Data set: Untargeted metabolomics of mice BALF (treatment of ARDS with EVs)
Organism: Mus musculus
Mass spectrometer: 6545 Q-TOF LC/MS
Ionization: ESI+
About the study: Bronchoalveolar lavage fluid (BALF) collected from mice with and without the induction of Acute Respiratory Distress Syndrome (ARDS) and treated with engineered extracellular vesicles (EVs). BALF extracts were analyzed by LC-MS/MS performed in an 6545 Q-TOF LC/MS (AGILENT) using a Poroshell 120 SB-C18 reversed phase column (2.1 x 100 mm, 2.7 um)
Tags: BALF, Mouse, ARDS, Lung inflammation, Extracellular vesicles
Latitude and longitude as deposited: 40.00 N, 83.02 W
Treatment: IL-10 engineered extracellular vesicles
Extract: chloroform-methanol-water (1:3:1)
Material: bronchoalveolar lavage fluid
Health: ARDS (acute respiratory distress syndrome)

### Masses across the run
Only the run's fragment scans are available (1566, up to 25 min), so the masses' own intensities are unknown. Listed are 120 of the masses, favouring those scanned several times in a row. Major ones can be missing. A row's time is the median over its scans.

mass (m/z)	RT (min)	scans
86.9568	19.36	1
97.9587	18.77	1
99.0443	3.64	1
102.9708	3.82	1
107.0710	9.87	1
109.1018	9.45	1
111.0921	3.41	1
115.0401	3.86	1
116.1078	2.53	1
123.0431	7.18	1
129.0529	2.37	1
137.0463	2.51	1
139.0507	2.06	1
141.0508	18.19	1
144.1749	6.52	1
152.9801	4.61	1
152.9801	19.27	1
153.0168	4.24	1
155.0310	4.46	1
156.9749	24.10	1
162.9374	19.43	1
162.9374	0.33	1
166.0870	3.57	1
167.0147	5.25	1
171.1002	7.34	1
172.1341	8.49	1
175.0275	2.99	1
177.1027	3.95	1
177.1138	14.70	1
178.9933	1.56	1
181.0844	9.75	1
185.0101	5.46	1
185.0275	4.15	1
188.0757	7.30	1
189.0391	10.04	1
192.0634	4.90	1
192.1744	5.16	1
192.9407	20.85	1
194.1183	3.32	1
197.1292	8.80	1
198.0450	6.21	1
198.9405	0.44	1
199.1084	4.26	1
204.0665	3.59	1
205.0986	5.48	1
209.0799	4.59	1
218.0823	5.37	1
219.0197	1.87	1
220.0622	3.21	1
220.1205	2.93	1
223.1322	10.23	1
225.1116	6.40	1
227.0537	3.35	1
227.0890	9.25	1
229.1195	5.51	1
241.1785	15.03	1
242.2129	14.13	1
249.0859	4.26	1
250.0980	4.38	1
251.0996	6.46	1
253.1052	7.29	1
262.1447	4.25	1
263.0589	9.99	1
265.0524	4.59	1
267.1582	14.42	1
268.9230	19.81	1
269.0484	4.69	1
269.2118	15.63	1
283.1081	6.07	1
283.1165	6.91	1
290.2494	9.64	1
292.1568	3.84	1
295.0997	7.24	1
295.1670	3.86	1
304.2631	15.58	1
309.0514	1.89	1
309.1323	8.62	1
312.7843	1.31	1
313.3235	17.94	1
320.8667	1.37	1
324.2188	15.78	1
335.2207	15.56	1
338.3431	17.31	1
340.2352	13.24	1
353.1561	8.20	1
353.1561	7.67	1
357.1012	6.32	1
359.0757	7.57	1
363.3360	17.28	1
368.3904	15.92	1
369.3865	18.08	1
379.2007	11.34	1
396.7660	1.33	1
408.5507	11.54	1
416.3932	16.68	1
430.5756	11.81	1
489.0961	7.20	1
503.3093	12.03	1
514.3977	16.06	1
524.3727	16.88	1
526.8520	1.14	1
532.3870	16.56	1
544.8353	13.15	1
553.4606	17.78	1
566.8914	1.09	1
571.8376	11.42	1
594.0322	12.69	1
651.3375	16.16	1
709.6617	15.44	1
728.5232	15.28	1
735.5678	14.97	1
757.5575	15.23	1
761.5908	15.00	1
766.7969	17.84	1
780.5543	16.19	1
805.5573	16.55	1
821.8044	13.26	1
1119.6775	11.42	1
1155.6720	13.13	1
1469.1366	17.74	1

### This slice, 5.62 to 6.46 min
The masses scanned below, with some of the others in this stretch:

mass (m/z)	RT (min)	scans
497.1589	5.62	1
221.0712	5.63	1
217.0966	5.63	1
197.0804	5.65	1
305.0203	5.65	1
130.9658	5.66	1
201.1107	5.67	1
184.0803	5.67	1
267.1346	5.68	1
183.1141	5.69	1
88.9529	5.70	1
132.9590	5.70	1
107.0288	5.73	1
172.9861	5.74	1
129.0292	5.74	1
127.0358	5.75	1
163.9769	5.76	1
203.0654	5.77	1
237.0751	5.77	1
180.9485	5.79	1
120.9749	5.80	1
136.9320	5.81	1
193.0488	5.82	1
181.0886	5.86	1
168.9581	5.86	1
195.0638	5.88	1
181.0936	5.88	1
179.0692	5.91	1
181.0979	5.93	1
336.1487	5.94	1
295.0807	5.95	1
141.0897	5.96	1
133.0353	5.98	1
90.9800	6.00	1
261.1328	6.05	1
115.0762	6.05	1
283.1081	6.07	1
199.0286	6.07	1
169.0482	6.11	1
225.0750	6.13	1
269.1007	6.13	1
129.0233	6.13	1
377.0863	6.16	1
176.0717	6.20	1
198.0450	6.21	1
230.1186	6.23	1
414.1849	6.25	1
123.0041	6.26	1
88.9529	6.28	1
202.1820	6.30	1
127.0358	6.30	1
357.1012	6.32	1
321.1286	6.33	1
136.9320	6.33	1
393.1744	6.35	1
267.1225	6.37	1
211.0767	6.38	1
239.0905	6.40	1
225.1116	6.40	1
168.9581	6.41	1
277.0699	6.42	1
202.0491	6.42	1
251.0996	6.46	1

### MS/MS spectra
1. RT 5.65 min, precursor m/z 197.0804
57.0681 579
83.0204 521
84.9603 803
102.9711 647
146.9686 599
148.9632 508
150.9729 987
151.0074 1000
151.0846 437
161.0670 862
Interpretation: Tentative composition C8H14NaO4+. This spectrum alone may not be enough to confirm it. Some main peaks are unassigned, so the spectrum may be mixed.

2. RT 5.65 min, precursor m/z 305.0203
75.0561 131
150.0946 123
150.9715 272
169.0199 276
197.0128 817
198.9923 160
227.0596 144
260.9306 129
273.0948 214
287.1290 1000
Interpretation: Unknown.

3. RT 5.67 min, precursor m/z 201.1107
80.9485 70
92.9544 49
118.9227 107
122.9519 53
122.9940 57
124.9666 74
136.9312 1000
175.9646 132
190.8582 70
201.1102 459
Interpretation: Reads as inorganic or metal-containing ion. Confidence 0.80.

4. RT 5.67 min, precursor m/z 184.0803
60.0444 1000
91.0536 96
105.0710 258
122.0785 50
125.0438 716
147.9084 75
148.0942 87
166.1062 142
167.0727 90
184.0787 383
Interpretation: C9H14NOS+; most likely C9H13NOS as [M+H]+. No structure assigned. Confidence 0.92.
Annotated peaks: 184.0787 C9H14NOS+ precursor | 105.0710 C8H9+ loss of CH5NOS | 91.0536 C7H7+ loss of C2H7NOS | 60.0444 C2H6NO+ loss of C7H8S
Ranked candidates for C9H13NOS [M+H]+: Ulotaront, CNCC1OCCc2ccsc21 0.33 | Cc1cc2c(s1)CC(CO)NC2 0.04 | N-[2-(4H-thiopyran-2-yl)ethyl]acetamide, CC(=O)NCCC1=CCC=CS1 0.04 | other 0.59

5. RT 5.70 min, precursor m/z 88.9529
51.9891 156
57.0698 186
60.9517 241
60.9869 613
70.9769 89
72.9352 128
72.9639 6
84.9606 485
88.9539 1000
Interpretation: Reads as inorganic or metal-containing ion. Confidence 0.80.

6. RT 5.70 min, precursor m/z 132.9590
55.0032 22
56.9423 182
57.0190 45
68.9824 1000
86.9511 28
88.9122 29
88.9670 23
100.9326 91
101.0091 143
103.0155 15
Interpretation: Reads as inorganic or metal-containing ion. Confidence 0.80.

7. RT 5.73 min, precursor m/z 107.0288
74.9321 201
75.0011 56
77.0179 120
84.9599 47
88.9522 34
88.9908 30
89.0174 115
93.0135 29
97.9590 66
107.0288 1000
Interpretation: Precursor loses H2O to 89.0174, CH2O to 77.0179, CH4O to 75.0011.

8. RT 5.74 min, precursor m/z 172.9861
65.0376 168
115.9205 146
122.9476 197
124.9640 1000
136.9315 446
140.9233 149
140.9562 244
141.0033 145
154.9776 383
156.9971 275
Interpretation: Reads as inorganic or metal-containing ion. A better scan would help confirm this. Confidence 0.78.

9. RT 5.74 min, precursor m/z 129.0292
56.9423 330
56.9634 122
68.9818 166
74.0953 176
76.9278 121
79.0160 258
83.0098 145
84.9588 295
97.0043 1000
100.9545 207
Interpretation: Reads as inorganic or metal-containing ion. A better scan would help confirm this. Confidence 0.76.

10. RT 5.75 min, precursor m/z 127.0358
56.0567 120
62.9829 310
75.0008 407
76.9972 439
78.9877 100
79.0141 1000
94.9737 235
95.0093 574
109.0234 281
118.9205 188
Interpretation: Likely magnesium adduct ion: MgC3H7N2O2+. Confidence 0.71.

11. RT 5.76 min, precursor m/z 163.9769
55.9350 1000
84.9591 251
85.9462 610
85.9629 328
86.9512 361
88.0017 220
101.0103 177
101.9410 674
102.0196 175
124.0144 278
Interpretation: Reads as inorganic or metal-containing ion. A better scan would help confirm this. Confidence 0.78.

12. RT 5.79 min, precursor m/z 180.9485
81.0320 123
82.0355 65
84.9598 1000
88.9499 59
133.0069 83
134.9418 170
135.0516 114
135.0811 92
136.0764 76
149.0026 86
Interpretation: Reads as inorganic or metal-containing ion. A better scan would help confirm this. Confidence 0.78.

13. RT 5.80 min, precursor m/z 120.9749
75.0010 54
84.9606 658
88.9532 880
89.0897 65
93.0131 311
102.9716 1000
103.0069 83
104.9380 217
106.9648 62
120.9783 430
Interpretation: Reads as inorganic or metal-containing ion. Confidence 0.80.

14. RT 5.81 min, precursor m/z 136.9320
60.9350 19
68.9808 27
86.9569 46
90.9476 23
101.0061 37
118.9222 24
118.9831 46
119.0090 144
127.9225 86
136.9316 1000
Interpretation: Reads as inorganic or metal-containing ion. A better scan would help confirm this. Confidence 0.70.

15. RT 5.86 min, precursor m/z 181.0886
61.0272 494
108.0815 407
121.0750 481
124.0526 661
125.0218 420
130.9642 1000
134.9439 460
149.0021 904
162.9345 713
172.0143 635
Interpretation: Not annotated.

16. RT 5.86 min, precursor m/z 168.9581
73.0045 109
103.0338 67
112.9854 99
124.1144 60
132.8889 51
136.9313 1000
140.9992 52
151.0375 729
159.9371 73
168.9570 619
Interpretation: Reads as inorganic or metal-containing ion. A better scan would help confirm this. Confidence 0.78.

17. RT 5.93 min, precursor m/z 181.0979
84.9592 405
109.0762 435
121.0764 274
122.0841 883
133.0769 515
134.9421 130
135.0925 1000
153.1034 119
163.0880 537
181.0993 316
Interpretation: Composition C9H13N2O2+; not identified further. Confidence 0.98.
Annotated peaks: 181.0993 C9H13N2O2+ precursor | 163.0880 C9H11N2O+ loss of H2O | 153.1034 C8H13N2O+ loss of CO | 135.0925 C8H11N2+ loss of CH2O2 | 133.0769 C8H9N2+ loss of CH4O2 | 121.0764 C7H9N2+ loss of C2H4O2 | 109.0762 C6H9N2+ loss of C3H4O2

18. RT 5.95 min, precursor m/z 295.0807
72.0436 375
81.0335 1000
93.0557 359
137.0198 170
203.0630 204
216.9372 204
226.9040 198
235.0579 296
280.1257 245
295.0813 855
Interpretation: Precursor loses C2H4O2 to 235.0579.

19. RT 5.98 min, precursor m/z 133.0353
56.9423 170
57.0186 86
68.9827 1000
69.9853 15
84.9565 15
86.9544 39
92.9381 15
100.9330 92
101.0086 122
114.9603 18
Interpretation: Likely magnesium adduct ion: MgC3H9O4+. Confidence 0.74.

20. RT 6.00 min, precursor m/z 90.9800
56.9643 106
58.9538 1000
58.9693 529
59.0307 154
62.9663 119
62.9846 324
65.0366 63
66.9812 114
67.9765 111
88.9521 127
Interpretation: Reads as inorganic or metal-containing ion. Confidence 0.80.

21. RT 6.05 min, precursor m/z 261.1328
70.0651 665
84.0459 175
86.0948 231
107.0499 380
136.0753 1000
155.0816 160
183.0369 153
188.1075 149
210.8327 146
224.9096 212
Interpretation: No annotation.

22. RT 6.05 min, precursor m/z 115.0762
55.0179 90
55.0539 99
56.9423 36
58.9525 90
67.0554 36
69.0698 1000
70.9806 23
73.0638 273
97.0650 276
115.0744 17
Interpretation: C6H11O2+; most likely C6H10O2 as [M+H]+. No structure assigned. Confidence 0.93.
Annotated peaks: 115.0744 C6H11O2+ precursor | 97.0650 C6H9O+ loss of H2O | 73.0638 C4H9O+ loss of C2H2O | 69.0698 C5H9+ loss of CH2O2 | 55.0539 C4H7+ loss of C2H4O2 | 55.0179 C3H3O+ loss of C3H8O
Ranked candidates for C6H10O2 [M+H]+: Caprolactone, O=C1CCCCCO1 0.38 | 5-Hexanolide, CC1CCCC(=O)O1 0.07 | Gamma-Caprolactone, CCC1CCC(=O)O1 0.05 | other 0.50

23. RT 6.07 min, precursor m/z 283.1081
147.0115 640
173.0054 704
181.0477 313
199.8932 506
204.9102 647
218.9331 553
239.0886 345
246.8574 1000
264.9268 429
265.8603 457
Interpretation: Unknown.

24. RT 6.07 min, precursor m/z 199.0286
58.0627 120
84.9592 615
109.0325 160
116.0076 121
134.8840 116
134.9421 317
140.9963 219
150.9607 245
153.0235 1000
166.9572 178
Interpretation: Reads as inorganic or metal-containing ion. A better scan would help confirm this. Confidence 0.78.

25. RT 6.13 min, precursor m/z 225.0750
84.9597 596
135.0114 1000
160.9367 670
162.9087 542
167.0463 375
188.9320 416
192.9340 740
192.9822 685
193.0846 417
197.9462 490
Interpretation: No confident match or formula.

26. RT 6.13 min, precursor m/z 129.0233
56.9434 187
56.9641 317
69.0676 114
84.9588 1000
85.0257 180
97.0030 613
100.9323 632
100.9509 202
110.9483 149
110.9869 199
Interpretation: Reads as inorganic or metal-containing ion. Confidence 0.80.

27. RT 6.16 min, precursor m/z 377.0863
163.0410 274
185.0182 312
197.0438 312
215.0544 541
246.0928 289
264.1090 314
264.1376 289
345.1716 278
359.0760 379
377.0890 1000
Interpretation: [M+Na]+ of C16H18O9; a weak lead is Chlorogenic Acid, O=C(C=Cc1ccc(O)c(O)c1)OC1CC(O)(C(=O)O)CC(O)C1O or something close to it.

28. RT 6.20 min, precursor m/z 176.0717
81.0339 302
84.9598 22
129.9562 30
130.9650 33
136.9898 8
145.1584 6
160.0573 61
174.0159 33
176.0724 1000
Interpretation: Tentative composition C10H10NO2+. Confidence 0.84.
Annotated peaks: 176.0724 C10H10NO2+ precursor | 81.0339 C5H5O+ loss of C5H5NO

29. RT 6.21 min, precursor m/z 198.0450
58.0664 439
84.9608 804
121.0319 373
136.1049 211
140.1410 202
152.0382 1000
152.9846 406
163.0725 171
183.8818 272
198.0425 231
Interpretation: Precursor loses CH2O2 to 152.0382.

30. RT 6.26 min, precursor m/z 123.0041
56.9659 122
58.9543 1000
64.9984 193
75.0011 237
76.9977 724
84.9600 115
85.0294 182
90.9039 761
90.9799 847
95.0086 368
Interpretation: Reads as inorganic or metal-containing ion. A better scan would help confirm this. Confidence 0.78.

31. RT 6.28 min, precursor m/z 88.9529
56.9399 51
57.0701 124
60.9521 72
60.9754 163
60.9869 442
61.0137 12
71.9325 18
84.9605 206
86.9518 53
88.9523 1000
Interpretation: Reads as inorganic or metal-containing ion. Confidence 0.80.

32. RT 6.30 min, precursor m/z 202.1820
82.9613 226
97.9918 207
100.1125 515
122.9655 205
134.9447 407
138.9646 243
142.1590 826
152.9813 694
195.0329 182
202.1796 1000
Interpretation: Tentative composition C11H24NO2+.

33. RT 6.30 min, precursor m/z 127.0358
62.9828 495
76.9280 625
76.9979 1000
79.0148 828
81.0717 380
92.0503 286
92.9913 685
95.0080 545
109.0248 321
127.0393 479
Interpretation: Likely magnesium adduct ion: MgC3H7N2O2+. A better scan would help confirm this. Confidence 0.68.

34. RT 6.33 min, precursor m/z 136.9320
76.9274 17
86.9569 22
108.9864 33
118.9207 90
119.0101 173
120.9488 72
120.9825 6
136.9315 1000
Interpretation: Reads as inorganic or metal-containing ion. Confidence 0.80.

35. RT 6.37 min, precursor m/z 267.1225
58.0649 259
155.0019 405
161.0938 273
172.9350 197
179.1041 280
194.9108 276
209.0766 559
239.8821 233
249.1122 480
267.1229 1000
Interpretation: Tentative composition C12H20NaO5+. This spectrum alone may not be enough to confirm it.

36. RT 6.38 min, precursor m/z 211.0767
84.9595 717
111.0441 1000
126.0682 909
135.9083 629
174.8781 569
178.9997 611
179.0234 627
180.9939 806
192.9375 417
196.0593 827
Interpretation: Unknown.

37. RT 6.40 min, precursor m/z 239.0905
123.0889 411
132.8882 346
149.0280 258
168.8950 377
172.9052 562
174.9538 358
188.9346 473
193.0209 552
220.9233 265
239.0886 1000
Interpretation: Not annotated.

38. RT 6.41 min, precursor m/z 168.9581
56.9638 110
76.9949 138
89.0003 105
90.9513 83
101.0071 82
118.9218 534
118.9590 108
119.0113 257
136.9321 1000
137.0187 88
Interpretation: Reads as inorganic or metal-containing ion. Confidence 0.80.

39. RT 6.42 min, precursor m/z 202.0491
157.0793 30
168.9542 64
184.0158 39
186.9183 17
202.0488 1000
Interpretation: Tentative composition C9H9NNaO3+. This ion alone may not settle the call.

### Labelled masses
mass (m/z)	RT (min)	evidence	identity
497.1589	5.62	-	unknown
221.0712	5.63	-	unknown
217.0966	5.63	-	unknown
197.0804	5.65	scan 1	tentatively C8H14NaO4+ (the spectrum may be mixed)
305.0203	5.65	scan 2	unknown
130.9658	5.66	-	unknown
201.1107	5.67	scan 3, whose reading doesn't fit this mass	unknown
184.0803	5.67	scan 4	probably C9H13NOS [M+H]+
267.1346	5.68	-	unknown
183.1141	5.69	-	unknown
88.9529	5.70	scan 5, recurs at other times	probably an inorganic or metal-containing ion (perhaps background, or a peak's tail)
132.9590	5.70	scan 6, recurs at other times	probably an inorganic or metal-containing ion (perhaps background, or a peak's tail)
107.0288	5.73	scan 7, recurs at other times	unknown (perhaps background, or a peak's tail)
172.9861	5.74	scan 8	probably an inorganic or metal-containing ion
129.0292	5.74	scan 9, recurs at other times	probably an inorganic or metal-containing ion (perhaps background, or a peak's tail)
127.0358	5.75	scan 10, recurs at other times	probably a magnesium adduct ion (perhaps background, or a peak's tail)
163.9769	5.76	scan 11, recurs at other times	probably an inorganic or metal-containing ion (perhaps background, or a peak's tail)
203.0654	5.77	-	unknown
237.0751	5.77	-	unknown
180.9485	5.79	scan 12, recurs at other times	probably an inorganic or metal-containing ion (perhaps background, or a peak's tail)
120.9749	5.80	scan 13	probably an inorganic or metal-containing ion
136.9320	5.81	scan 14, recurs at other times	probably an inorganic or metal-containing ion (perhaps background, or a peak's tail)
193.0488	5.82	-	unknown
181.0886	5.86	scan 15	unknown
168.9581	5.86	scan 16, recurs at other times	probably an inorganic or metal-containing ion (perhaps background, or a peak's tail)
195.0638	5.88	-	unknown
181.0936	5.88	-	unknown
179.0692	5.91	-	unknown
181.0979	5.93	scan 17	C9H13N2O2+
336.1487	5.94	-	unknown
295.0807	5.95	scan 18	unknown
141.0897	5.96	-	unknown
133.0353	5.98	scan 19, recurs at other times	probably a magnesium adduct ion (perhaps background, or a peak's tail)
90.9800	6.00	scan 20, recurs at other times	probably an inorganic or metal-containing ion (perhaps background, or a peak's tail)
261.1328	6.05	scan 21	unknown
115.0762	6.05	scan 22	probably C6H10O2 [M+H]+
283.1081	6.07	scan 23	unknown
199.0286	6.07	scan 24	probably an inorganic or metal-containing ion
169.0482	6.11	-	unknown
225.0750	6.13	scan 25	unknown
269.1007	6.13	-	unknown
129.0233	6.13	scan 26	probably an inorganic or metal-containing ion
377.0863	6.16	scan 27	tentatively Chlorogenic Acid or an isomer, C16H18O9 [M+Na]+
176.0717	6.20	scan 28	tentatively C10H10NO2+
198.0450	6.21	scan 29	unknown
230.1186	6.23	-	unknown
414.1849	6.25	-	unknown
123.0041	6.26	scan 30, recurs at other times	probably an inorganic or metal-containing ion (perhaps background, or a peak's tail)
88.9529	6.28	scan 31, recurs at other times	probably an inorganic or metal-containing ion (perhaps background, or a peak's tail)
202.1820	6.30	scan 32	tentatively C11H24NO2+
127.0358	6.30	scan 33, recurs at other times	probably a magnesium adduct ion (perhaps background, or a peak's tail)
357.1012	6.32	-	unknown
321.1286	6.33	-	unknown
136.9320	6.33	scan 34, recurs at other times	probably an inorganic or metal-containing ion (perhaps background, or a peak's tail)
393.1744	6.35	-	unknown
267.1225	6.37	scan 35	tentatively C12H20NaO5+
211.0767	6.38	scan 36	unknown
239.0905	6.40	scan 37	unknown
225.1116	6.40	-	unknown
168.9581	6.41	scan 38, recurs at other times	probably an inorganic or metal-containing ion (perhaps background, or a peak's tail)
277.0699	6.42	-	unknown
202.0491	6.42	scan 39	tentatively C9H9NNaO3+
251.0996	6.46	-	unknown